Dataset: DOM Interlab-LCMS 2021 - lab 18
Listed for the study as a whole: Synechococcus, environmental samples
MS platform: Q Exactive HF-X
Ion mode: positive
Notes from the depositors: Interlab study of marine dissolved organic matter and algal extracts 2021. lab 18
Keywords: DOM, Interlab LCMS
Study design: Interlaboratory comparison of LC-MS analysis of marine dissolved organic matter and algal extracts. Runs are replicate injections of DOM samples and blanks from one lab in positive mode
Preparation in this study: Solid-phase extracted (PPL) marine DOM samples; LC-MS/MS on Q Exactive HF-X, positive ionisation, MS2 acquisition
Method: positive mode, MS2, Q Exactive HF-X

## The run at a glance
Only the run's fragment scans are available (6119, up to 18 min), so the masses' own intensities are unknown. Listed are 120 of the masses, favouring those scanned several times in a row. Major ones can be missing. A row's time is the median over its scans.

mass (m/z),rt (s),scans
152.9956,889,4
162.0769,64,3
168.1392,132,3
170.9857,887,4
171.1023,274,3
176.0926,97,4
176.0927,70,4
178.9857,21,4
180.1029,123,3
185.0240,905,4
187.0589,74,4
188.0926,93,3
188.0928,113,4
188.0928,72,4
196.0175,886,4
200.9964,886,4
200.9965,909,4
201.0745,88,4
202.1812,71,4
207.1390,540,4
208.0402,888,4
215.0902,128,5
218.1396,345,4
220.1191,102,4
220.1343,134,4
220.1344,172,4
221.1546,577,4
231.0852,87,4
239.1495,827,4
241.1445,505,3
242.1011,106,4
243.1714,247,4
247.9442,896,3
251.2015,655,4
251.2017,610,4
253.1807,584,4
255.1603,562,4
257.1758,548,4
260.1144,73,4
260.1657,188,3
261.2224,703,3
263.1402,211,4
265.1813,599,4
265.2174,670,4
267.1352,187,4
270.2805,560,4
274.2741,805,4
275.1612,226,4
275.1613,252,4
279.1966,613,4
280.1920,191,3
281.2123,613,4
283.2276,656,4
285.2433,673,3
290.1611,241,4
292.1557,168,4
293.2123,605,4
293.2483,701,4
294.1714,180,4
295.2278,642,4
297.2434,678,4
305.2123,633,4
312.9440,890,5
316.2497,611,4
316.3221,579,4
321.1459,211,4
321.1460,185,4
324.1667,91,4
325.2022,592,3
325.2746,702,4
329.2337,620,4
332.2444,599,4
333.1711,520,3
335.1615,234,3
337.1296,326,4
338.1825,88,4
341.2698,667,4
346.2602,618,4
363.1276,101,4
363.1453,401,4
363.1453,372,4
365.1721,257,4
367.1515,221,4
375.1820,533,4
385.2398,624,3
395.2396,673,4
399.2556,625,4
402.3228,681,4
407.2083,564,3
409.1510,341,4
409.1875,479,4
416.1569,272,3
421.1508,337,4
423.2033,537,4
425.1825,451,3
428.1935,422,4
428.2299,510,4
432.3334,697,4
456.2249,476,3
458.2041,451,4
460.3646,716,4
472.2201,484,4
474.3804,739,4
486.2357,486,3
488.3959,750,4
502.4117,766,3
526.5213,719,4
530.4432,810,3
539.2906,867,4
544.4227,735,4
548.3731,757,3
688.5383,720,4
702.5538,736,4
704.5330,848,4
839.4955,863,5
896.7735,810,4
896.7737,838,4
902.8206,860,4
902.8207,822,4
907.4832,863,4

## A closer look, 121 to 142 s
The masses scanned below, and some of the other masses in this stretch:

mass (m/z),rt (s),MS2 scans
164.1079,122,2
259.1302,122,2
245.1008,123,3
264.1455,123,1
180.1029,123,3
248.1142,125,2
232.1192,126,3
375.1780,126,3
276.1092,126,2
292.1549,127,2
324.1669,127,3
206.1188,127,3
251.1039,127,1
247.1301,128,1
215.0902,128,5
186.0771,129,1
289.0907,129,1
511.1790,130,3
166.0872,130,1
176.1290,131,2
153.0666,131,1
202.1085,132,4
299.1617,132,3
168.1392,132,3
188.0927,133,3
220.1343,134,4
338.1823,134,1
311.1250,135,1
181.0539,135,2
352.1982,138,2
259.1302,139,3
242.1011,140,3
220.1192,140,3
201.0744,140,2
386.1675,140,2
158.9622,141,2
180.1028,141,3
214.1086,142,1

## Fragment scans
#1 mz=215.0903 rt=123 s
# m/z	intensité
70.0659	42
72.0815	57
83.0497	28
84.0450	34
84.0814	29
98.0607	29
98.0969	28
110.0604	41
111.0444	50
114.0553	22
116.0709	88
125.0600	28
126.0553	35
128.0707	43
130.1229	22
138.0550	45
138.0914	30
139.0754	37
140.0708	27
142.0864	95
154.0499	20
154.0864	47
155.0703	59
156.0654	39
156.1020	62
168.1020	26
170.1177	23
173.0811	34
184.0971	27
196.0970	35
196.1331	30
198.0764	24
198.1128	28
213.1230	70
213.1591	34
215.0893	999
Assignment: By mass alone: 98.0607 C5H8NO+, 84.0814 C5H10N+, 84.0450 C4H6NO+, 83.0497 C5H7O+, 72.0815 C4H10N+, 70.0659 C4H8N+. Commonly read as 84.0814 (lysine or pipecolate immonium), 84.0450 (glutamate or glutamine fragment), 70.0659 (proline immonium), though other structures fit.

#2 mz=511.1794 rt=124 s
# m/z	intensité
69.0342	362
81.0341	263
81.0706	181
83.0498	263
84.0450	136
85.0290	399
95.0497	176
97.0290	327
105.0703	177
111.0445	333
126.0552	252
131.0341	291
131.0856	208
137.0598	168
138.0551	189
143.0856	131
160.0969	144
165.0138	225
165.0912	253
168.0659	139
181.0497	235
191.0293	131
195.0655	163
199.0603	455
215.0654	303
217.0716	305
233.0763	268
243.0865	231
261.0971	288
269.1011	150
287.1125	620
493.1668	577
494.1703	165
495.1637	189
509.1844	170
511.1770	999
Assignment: Losses from the precursor: H2O to 493.1668. Ranked ion formulas (unconfirmed): C19H31N2O14+ 0.54. Under C19H31N2O14+: fragment formulas: 493.1668 C19H29N2O13+, 287.1125 C13H19O7+, 269.1011 C13H17O6+, 261.0971 C11H17O7+, 243.0865 C11H15O6+, 233.0763 C8H13N2O6+, 217.0716 C9H13O6+, 199.0603 C9H11O5+, 195.0655 C10H11O4+, 191.0293 C5H7N2O6+, 181.0497 C9H9O4+, 168.0659 C8H10NO3+, 165.0912 C10H13O2+, 165.0138 C3H5N2O6+, 160.0969 C7H14NO3+, 143.0856 C11H11+, 138.0551 C7H8NO2+, 137.0598 C8H9O2+, 131.0856 C10H11+, 131.0341 C5H7O4+, 126.0552 C6H8NO2+, 111.0445 C6H7O2+, 105.0703 C8H9+, 97.0290 C5H5O2+, 95.0497 C6H7O+, 85.0290 C4H5O2+, 84.0450 C4H6NO+, 83.0498 C5H7O+, 81.0706 C6H9+, 81.0341 C5H5O+, 69.0342 C4H5O+.

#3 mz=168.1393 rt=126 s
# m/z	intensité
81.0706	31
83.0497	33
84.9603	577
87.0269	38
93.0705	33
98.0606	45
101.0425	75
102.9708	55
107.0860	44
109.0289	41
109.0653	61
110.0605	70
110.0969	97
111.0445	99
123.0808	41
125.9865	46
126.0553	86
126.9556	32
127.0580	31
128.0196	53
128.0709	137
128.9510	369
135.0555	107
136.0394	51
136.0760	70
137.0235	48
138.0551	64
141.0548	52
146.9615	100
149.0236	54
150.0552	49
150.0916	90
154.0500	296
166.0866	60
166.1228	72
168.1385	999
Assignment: Best ion formula, uncertain: C10H18NO+. A better scan would help confirm this.

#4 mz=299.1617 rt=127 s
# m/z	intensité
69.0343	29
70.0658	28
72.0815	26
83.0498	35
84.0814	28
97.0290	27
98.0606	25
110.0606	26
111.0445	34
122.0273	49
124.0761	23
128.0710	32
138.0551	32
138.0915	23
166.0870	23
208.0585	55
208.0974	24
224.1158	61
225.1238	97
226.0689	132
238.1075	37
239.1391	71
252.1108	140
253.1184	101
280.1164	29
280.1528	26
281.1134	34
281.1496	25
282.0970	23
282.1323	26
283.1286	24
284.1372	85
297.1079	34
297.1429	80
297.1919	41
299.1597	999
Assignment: Best ion formula, uncertain: C14H23N2O5+.
Peak formulas, by exact mass:
299.1597 C14H23N2O5+ precursor
284.1372 C13H20N2O5+•
283.1286 C13H19N2O5+ (CH4 lost)
281.1496 C14H21N2O4+ (H2O lost)
253.1184 C12H17N2O4+ (C2H6O lost)
252.1108 C12H16N2O4+•
239.1391 C12H19N2O3+ (C2H4O2 lost)
238.1075 C12H16NO4+ (C2H7NO lost)
225.1238 C11H17N2O3+ (C3H6O2 lost)
224.1158 C11H16N2O3+•
208.0974 C11H14NO3+ (C3H9NO2 lost)
166.0870 C9H12NO2+ (C5H11NO3 lost)
138.0915 C8H12NO+ (C6H11NO4 lost)
138.0551 C7H8NO2+ (C7H15NO3 lost)
128.0710 C6H10NO2+ (C8H13NO3 lost)
124.0761 C7H10NO+ (C7H13NO4 lost)
111.0445 C6H7O2+ (C8H16N2O3 lost)
110.0606 C6H8NO+ (C8H15NO4 lost)
98.0606 C5H8NO+
97.0290 C5H5O2+
84.0814 C5H10N+
83.0498 C5H7O+
72.0815 C4H10N+
70.0658 C4H8N+
69.0343 C4H5O+

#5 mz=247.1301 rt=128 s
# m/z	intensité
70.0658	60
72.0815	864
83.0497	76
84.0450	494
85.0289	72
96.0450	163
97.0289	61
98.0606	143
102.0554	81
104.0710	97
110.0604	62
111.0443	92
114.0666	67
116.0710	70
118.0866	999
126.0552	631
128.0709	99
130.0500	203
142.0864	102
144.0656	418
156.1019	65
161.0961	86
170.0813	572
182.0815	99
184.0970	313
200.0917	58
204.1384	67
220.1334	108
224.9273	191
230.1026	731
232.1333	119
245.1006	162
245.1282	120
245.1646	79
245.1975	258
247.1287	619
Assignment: Likely formula C10H18N2O5 ([M+H]+, ion C10H19N2O5+).
Ranked candidates for C10H18N2O5 [M+H]+:
gamma-glutamylvaline, CC(C)C(NC(=O)CCC(N)C(=O)O)C(=O)O, p=0.21
2-amino-5-[[(1S)-1-carboxybutyl]amino]-5-oxopentanoic acid, CCCC(NC(=O)CCC(N)C(=O)O)C(=O)O, p=0.08
not listed, p=0.71
Peak formulas, by exact mass:
247.1287 C10H19N2O5+ precursor
230.1026 C10H16NO5+ (NH3 lost)
200.0917 C9H14NO4+ (CH5NO lost)
184.0970 C9H14NO3+ (CH5NO2 lost)
182.0815 C9H12NO3+
170.0813 C8H12NO3+ (C2H7NO2 lost)
156.1019 C8H14NO2+ (C2H5NO3 lost)
144.0656 C6H10NO3+ (C4H9NO2 lost)
142.0864 C7H12NO2+ (C3H7NO3 lost)
130.0500 C5H8NO3+ (C5H11NO2 lost)
128.0709 C6H10NO2+ (C4H9NO3 lost)
126.0552 C6H8NO2+ (C4H11NO3 lost)
118.0866 C5H12NO2+ (C5H7NO3 lost)
116.0710 C5H10NO2+ (C5H9NO3 lost)
111.0443 C6H7O2+ (C4H12N2O3 lost)
110.0604 C6H8NO+ (C4H11NO4 lost)
104.0710 C4H10NO2+ (C6H9NO3 lost)
102.0554 C4H8NO2+ (C6H11NO3 lost)
98.0606 C5H8NO+ (C5H11NO4 lost)
97.0289 C5H5O2+ (C5H14N2O3 lost)
96.0450 C5H6NO+ (C5H13NO4 lost)
85.0289 C4H5O2+ (C6H14N2O3 lost)
84.0450 C4H6NO+ (C6H13NO4 lost)
83.0497 C5H7O+ (C5H12N2O4 lost)
72.0815 C4H10N+ (C6H9NO5 lost)
70.0658 C4H8N+ (C6H11NO5 lost)

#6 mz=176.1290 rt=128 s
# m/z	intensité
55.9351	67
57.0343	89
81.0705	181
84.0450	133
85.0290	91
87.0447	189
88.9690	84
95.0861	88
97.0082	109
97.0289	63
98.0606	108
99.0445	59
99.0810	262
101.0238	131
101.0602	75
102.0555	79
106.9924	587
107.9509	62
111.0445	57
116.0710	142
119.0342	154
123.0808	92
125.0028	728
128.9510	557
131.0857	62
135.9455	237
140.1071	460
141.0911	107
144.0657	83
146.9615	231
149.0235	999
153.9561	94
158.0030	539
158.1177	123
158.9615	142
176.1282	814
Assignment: Likely formula C8H17NO3 ([M+H]+, ion C8H18NO3+). Much of the strong signal is not assigned to this ion.

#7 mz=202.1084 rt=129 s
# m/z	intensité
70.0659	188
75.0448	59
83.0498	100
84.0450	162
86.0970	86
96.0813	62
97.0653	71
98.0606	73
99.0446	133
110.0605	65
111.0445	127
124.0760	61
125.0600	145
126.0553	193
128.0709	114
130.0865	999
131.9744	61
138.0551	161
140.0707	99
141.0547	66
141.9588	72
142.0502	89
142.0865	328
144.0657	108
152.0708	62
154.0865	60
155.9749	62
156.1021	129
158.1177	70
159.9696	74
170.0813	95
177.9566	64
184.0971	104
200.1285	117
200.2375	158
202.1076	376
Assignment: Composition C9H16NO4+; not identified further.
Peak formulas, by exact mass:
202.1076 C9H16NO4+ precursor
184.0971 C9H14NO3+ (H2O lost)
170.0813 C8H12NO3+ (CH4O lost)
158.1177 C8H16NO2+ (CO2 lost)
156.1021 C8H14NO2+ (CH2O2 lost)
154.0865 C8H12NO2+ (CH4O2 lost)
152.0708 C8H10NO2+
144.0657 C6H10NO3+ (C3H6O lost)
142.0865 C7H12NO2+ (C2H4O2 lost)
142.0502 C6H8NO3+ (C3H8O lost)
141.0547 C7H9O3+ (C2H7NO lost)
140.0707 C7H10NO2+ (C2H6O2 lost)
138.0551 C7H8NO2+
130.0865 C6H12NO2+ (C3H4O2 lost)
128.0709 C6H10NO2+ (C3H6O2 lost)
126.0553 C6H8NO2+ (C3H8O2 lost)
125.0600 C7H9O2+ (C2H7NO2 lost)
124.0760 C7H10NO+ (C2H6O3 lost)
111.0445 C6H7O2+ (C3H9NO2 lost)
110.0605 C6H8NO+ (C3H8O3 lost)
99.0446 C5H7O2+ (C4H9NO2 lost)
98.0606 C5H8NO+ (C4H8O3 lost)
97.0653 C6H9O+ (C3H7NO3 lost)
96.0813 C6H10N+ (C3H6O4 lost)
86.0970 C5H12N+ (C4H4O4 lost)
84.0450 C4H6NO+ (C5H10O3 lost)
83.0498 C5H7O+ (C4H9NO3 lost)
75.0448 C3H7O2+ (C6H9NO2 lost)
70.0659 C4H8N+ (C5H8O4 lost)

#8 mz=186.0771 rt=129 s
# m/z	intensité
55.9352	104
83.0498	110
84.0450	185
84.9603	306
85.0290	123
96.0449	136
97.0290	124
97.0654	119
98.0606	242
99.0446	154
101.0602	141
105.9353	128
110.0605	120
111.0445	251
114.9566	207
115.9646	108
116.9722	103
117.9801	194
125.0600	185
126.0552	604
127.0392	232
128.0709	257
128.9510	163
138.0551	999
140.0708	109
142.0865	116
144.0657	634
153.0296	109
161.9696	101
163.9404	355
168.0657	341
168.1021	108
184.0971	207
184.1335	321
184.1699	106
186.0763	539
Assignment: Composition C8H12NO4+; not identified further.
Peak formulas, by exact mass:
186.0763 C8H12NO4+ precursor
168.0657 C8H10NO3+ (H2O lost)
144.0657 C6H10NO3+ (C2H2O lost)
142.0865 C7H12NO2+ (CO2 lost)
140.0708 C7H10NO2+ (CH2O2 lost)
138.0551 C7H8NO2+ (CH4O2 lost)
128.0709 C6H10NO2+ (C2H2O2 lost)
127.0392 C6H7O3+ (C2H5NO lost)
126.0552 C6H8NO2+ (C2H4O2 lost)
125.0600 C7H9O2+ (CH3NO2 lost)
111.0445 C6H7O2+ (C2H5NO2 lost)
110.0605 C6H8NO+ (C2H4O3 lost)
101.0602 C5H9O2+ (C3H3NO2 lost)
99.0446 C5H7O2+ (C3H5NO2 lost)
98.0606 C5H8NO+ (C3H4O3 lost)
97.0654 C6H9O+ (C2H3NO3 lost)
97.0290 C5H5O2+ (C3H7NO2 lost)
96.0449 C5H6NO+ (C3H6O3 lost)
85.0290 C4H5O2+ (C4H7NO2 lost)
84.0450 C4H6NO+ (C4H6O3 lost)
83.0498 C5H7O+ (C3H5NO3 lost)

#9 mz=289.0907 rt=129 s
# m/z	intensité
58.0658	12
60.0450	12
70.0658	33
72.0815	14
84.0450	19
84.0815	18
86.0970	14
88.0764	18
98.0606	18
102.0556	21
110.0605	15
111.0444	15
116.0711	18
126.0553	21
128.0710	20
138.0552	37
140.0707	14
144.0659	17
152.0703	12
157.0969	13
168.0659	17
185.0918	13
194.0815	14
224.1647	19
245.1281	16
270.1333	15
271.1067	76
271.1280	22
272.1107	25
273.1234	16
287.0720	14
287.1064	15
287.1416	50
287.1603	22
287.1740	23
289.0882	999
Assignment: By mass alone: 144.0659 C6H10NO3+, 116.0711 C5H10NO2+, 111.0444 C6H7O2+, 110.0605 C6H8NO+, 102.0556 C4H8NO2+, 98.0606 C5H8NO+, 88.0764 C4H10NO+, 86.0970 C5H12N+, 84.0815 C5H10N+, 84.0450 C4H6NO+, 72.0815 C4H10N+, 70.0658 C4H8N+, 60.0450 C2H6NO+, 58.0658 C3H8N+. Commonly read as 86.0970 (leucine or isoleucine immonium), 84.0815 (lysine or pipecolate immonium), 84.0450 (glutamate or glutamine fragment), though other structures fit.

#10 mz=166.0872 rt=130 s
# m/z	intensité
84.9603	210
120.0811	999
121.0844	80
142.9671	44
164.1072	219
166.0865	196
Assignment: Likely Phenylalanine, NC(Cc1ccccc1)C(=O)O (C9H11NO2, [M+H]+).
Ranked candidates for C9H11NO2 [M+H]+:
Phenylalanine, NC(Cc1ccccc1)C(=O)O, p=0.80
not listed, p=0.20
Peak formulas, by exact mass:
166.0865 C9H12NO2+ precursor
120.0811 C8H10N+ phenylalanine immonium

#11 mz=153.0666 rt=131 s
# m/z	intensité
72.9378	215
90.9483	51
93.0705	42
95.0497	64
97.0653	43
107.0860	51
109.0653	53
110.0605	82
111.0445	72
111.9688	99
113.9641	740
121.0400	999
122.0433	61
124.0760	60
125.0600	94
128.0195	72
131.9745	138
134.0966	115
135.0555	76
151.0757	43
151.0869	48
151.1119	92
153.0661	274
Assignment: Likely formula C7H8N2O2 ([M+H]+, ion C7H9N2O2+).

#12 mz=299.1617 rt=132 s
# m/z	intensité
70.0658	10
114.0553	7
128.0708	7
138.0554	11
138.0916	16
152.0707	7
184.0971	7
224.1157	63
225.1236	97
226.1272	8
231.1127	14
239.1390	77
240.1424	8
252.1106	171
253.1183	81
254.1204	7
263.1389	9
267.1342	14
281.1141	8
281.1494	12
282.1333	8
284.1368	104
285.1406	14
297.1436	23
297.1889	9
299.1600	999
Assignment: Likely formula C14H22N2O5 ([M+H]+, ion C14H23N2O5+). Class: Carboxylic acids and derivatives.
Peak formulas, by exact mass:
299.1600 C14H23N2O5+ precursor
284.1368 C13H20N2O5+•
282.1333 C14H20NO5+ (NH3 lost)
281.1494 C14H21N2O4+ (H2O lost)
267.1342 C13H19N2O4+ (CH4O lost)
263.1389 C14H19N2O3+ (2 H2O lost)
253.1183 C12H17N2O4+ (C2H6O lost)
252.1106 C12H16N2O4+•
239.1390 C12H19N2O3+ (C2H4O2 lost)
231.1127 C13H15N2O2+
225.1236 C11H17N2O3+ (C3H6O2 lost)
224.1157 C11H16N2O3+•
184.0971 C9H14NO3+ (C5H9NO2 lost)
152.0707 C8H10NO2+ (C6H13NO3 lost)
138.0916 C8H12NO+ (C6H11NO4 lost)
138.0554 C7H8NO2+ (C7H15NO3 lost)
128.0708 C6H10NO2+ (C8H13NO3 lost)
114.0553 C5H8NO2+ (C9H15NO3 lost)
70.0658 C4H8N+

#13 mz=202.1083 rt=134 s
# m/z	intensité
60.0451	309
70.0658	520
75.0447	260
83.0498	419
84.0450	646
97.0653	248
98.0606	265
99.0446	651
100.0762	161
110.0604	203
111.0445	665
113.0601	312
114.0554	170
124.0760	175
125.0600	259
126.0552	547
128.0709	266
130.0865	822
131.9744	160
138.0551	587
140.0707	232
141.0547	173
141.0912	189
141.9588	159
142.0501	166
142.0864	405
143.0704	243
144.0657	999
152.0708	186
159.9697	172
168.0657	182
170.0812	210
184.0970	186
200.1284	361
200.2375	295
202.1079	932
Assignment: Composition C9H16NO4+; not identified further.
Peak formulas, by exact mass:
202.1079 C9H16NO4+ precursor
184.0970 C9H14NO3+ (H2O lost)
170.0812 C8H12NO3+ (CH4O lost)
168.0657 C8H10NO3+
152.0708 C8H10NO2+
144.0657 C6H10NO3+ (C3H6O lost)
143.0704 C7H11O3+ (C2H5NO lost)
142.0864 C7H12NO2+ (C2H4O2 lost)
142.0501 C6H8NO3+ (C3H8O lost)
141.0912 C8H13O2+ (CH3NO2 lost)
141.0547 C7H9O3+ (C2H7NO lost)
140.0707 C7H10NO2+ (C2H6O2 lost)
138.0551 C7H8NO2+
130.0865 C6H12NO2+ (C3H4O2 lost)
128.0709 C6H10NO2+ (C3H6O2 lost)
126.0552 C6H8NO2+ (C3H8O2 lost)
125.0600 C7H9O2+ (C2H7NO2 lost)
124.0760 C7H10NO+ (C2H6O3 lost)
114.0554 C5H8NO2+ (C4H8O2 lost)
113.0601 C6H9O2+ (C3H7NO2 lost)
111.0445 C6H7O2+ (C3H9NO2 lost)
110.0604 C6H8NO+ (C3H8O3 lost)
100.0762 C5H10NO+ (C4H6O3 lost)
99.0446 C5H7O2+ (C4H9NO2 lost)
98.0606 C5H8NO+ (C4H8O3 lost)
97.0653 C6H9O+ (C3H7NO3 lost)
84.0450 C4H6NO+ (C5H10O3 lost)
83.0498 C5H7O+ (C4H9NO3 lost)
75.0447 C3H7O2+ (C6H9NO2 lost)
70.0658 C4H8N+ (C5H8O4 lost)
60.0451 C2H6NO+ (C7H10O3 lost)

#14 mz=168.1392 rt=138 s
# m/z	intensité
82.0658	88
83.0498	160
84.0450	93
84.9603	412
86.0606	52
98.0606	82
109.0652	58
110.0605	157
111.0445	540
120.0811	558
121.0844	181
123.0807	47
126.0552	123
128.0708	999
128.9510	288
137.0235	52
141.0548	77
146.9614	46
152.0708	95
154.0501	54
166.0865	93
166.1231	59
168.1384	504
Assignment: Best ion formula, uncertain: C10H18NO+. Much of the strong signal is not assigned to this ion.

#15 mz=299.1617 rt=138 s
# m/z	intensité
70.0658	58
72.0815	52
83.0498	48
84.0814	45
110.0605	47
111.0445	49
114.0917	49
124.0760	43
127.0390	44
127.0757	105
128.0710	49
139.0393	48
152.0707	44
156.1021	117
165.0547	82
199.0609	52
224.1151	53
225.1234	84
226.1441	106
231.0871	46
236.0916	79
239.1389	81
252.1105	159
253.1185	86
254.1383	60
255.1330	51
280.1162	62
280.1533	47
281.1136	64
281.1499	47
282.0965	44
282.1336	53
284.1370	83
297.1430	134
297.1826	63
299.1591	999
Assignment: Best ion formula, uncertain: C14H23N2O5+. Another ion of the same compound would help confirm this.
Peak formulas, by exact mass:
299.1591 C14H23N2O5+ precursor
284.1370 C13H20N2O5+•
282.1336 C14H20NO5+ (NH3 lost)
281.1499 C14H21N2O4+ (H2O lost)
254.1383 C13H20NO4+ (CH3NO lost)
253.1185 C12H17N2O4+ (C2H6O lost)
252.1105 C12H16N2O4+•
239.1389 C12H19N2O3+ (C2H4O2 lost)
236.0916 C12H14NO4+
226.1441 C12H20NO3+ (C2H3NO2 lost)
225.1234 C11H17N2O3+ (C3H6O2 lost)
224.1151 C11H16N2O3+•
199.0609 C9H11O5+ (C5H12N2 lost)
165.0547 C9H9O3+ (C5H14N2O2 lost)
156.1021 C8H14NO2+ (C6H9NO3 lost)
152.0707 C8H10NO2+ (C6H13NO3 lost)
139.0393 C7H7O3+ (C7H16N2O2 lost)
128.0710 C6H10NO2+ (C8H13NO3 lost)
127.0757 C7H11O2+ (C7H12N2O3 lost)
127.0390 C6H7O3+ (C8H16N2O2 lost)
124.0760 C7H10NO+ (C7H13NO4 lost)
114.0917 C6H12NO+ (C8H11NO4 lost)
111.0445 C6H7O2+ (C8H16N2O3 lost)
110.0605 C6H8NO+ (C8H15NO4 lost)
84.0814 C5H10N+
83.0498 C5H7O+
72.0815 C4H10N+
70.0658 C4H8N+

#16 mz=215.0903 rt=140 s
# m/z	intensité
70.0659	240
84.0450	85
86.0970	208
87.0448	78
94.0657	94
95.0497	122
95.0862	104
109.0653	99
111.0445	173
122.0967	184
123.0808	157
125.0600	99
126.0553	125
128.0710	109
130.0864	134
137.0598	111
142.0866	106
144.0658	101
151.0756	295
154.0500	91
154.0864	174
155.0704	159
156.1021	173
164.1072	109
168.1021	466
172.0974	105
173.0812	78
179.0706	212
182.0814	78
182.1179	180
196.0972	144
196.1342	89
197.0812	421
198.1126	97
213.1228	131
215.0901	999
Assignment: By mass alone: 144.0658 C6H10NO3+, 122.0967 C8H12N+, 111.0445 C6H7O2+, 109.0653 C7H9O+, 95.0862 C7H11+, 95.0497 C6H7O+, 94.0657 C6H8N+, 87.0448 C4H7O2+, 84.0450 C4H6NO+, 70.0659 C4H8N+. Commonly read as 84.0450 (glutamate or glutamine fragment), 70.0659 (proline immonium), though other structures fit.

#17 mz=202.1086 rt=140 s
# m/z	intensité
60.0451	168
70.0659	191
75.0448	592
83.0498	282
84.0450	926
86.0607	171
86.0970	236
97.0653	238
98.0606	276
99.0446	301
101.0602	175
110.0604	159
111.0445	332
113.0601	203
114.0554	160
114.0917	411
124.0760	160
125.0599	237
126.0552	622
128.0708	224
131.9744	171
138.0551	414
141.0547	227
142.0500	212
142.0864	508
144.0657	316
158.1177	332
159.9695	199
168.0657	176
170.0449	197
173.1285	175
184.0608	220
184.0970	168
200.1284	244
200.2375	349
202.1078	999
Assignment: Composition C9H16NO4+; not identified further.
Peak formulas, by exact mass:
202.1078 C9H16NO4+ precursor
184.0970 C9H14NO3+ (H2O lost)
168.0657 C8H10NO3+
158.1177 C8H16NO2+ (CO2 lost)
144.0657 C6H10NO3+ (C3H6O lost)
142.0864 C7H12NO2+ (C2H4O2 lost)
142.0500 C6H8NO3+ (C3H8O lost)
141.0547 C7H9O3+ (C2H7NO lost)
138.0551 C7H8NO2+
128.0708 C6H10NO2+ (C3H6O2 lost)
126.0552 C6H8NO2+ (C3H8O2 lost)
125.0599 C7H9O2+ (C2H7NO2 lost)
124.0760 C7H10NO+ (C2H6O3 lost)
114.0917 C6H12NO+ (C3H4O3 lost)
114.0554 C5H8NO2+ (C4H8O2 lost)
113.0601 C6H9O2+ (C3H7NO2 lost)
111.0445 C6H7O2+ (C3H9NO2 lost)
110.0604 C6H8NO+ (C3H8O3 lost)
101.0602 C5H9O2+ (C4H7NO2 lost)
99.0446 C5H7O2+ (C4H9NO2 lost)
98.0606 C5H8NO+ (C4H8O3 lost)
97.0653 C6H9O+ (C3H7NO3 lost)
86.0970 C5H12N+ (C4H4O4 lost)
86.0607 C4H8NO+ (C5H8O3 lost)
84.0450 C4H6NO+ (C5H10O3 lost)
83.0498 C5H7O+ (C4H9NO3 lost)
75.0448 C3H7O2+ (C6H9NO2 lost)
70.0659 C4H8N+ (C5H8O4 lost)
60.0451 C2H6NO+ (C7H10O3 lost)

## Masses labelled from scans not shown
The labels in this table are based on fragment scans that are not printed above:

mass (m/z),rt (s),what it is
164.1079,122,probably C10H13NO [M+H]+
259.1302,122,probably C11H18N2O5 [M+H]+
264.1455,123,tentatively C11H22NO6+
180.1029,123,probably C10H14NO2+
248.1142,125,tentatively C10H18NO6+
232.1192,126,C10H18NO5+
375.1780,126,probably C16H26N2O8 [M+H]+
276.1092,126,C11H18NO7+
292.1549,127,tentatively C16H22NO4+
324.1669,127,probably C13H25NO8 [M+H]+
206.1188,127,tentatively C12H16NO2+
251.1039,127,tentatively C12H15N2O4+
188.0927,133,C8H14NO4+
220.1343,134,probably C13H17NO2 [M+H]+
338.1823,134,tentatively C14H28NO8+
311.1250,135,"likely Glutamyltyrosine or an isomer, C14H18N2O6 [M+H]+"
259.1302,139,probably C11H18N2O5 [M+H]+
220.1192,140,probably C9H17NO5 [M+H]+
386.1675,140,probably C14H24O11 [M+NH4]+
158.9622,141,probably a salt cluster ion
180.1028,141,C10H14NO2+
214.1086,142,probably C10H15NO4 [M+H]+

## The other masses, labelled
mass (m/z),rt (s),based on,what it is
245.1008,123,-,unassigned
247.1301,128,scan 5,probably C10H18N2O5 [M+H]+
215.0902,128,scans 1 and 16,unassigned
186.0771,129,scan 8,C8H12NO4+
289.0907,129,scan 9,unassigned
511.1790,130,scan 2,unassigned
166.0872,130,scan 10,"likely Phenylalanine, C9H11NO2 [M+H]+"
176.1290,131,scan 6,probably C8H17NO3 [M+H]+ (the spectrum may be mixed)
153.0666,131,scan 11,probably C7H8N2O2 [M+H]+
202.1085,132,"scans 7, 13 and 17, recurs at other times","C9H16NO4+ (perhaps background, or a peak's tail)"
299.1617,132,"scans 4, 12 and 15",probably C14H22N2O5 [M+H]+
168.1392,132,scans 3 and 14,tentatively C10H18NO+
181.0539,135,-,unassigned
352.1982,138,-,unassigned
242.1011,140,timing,probably [M+Na]+ of the molecule that gives 220.1192 (C9H17NO5)
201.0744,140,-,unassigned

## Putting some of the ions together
- At 140 s, 2 masses probably come from one molecule, C9H17NO5: 220.1192 [M+H]+ and 242.1011 [M+Na]+.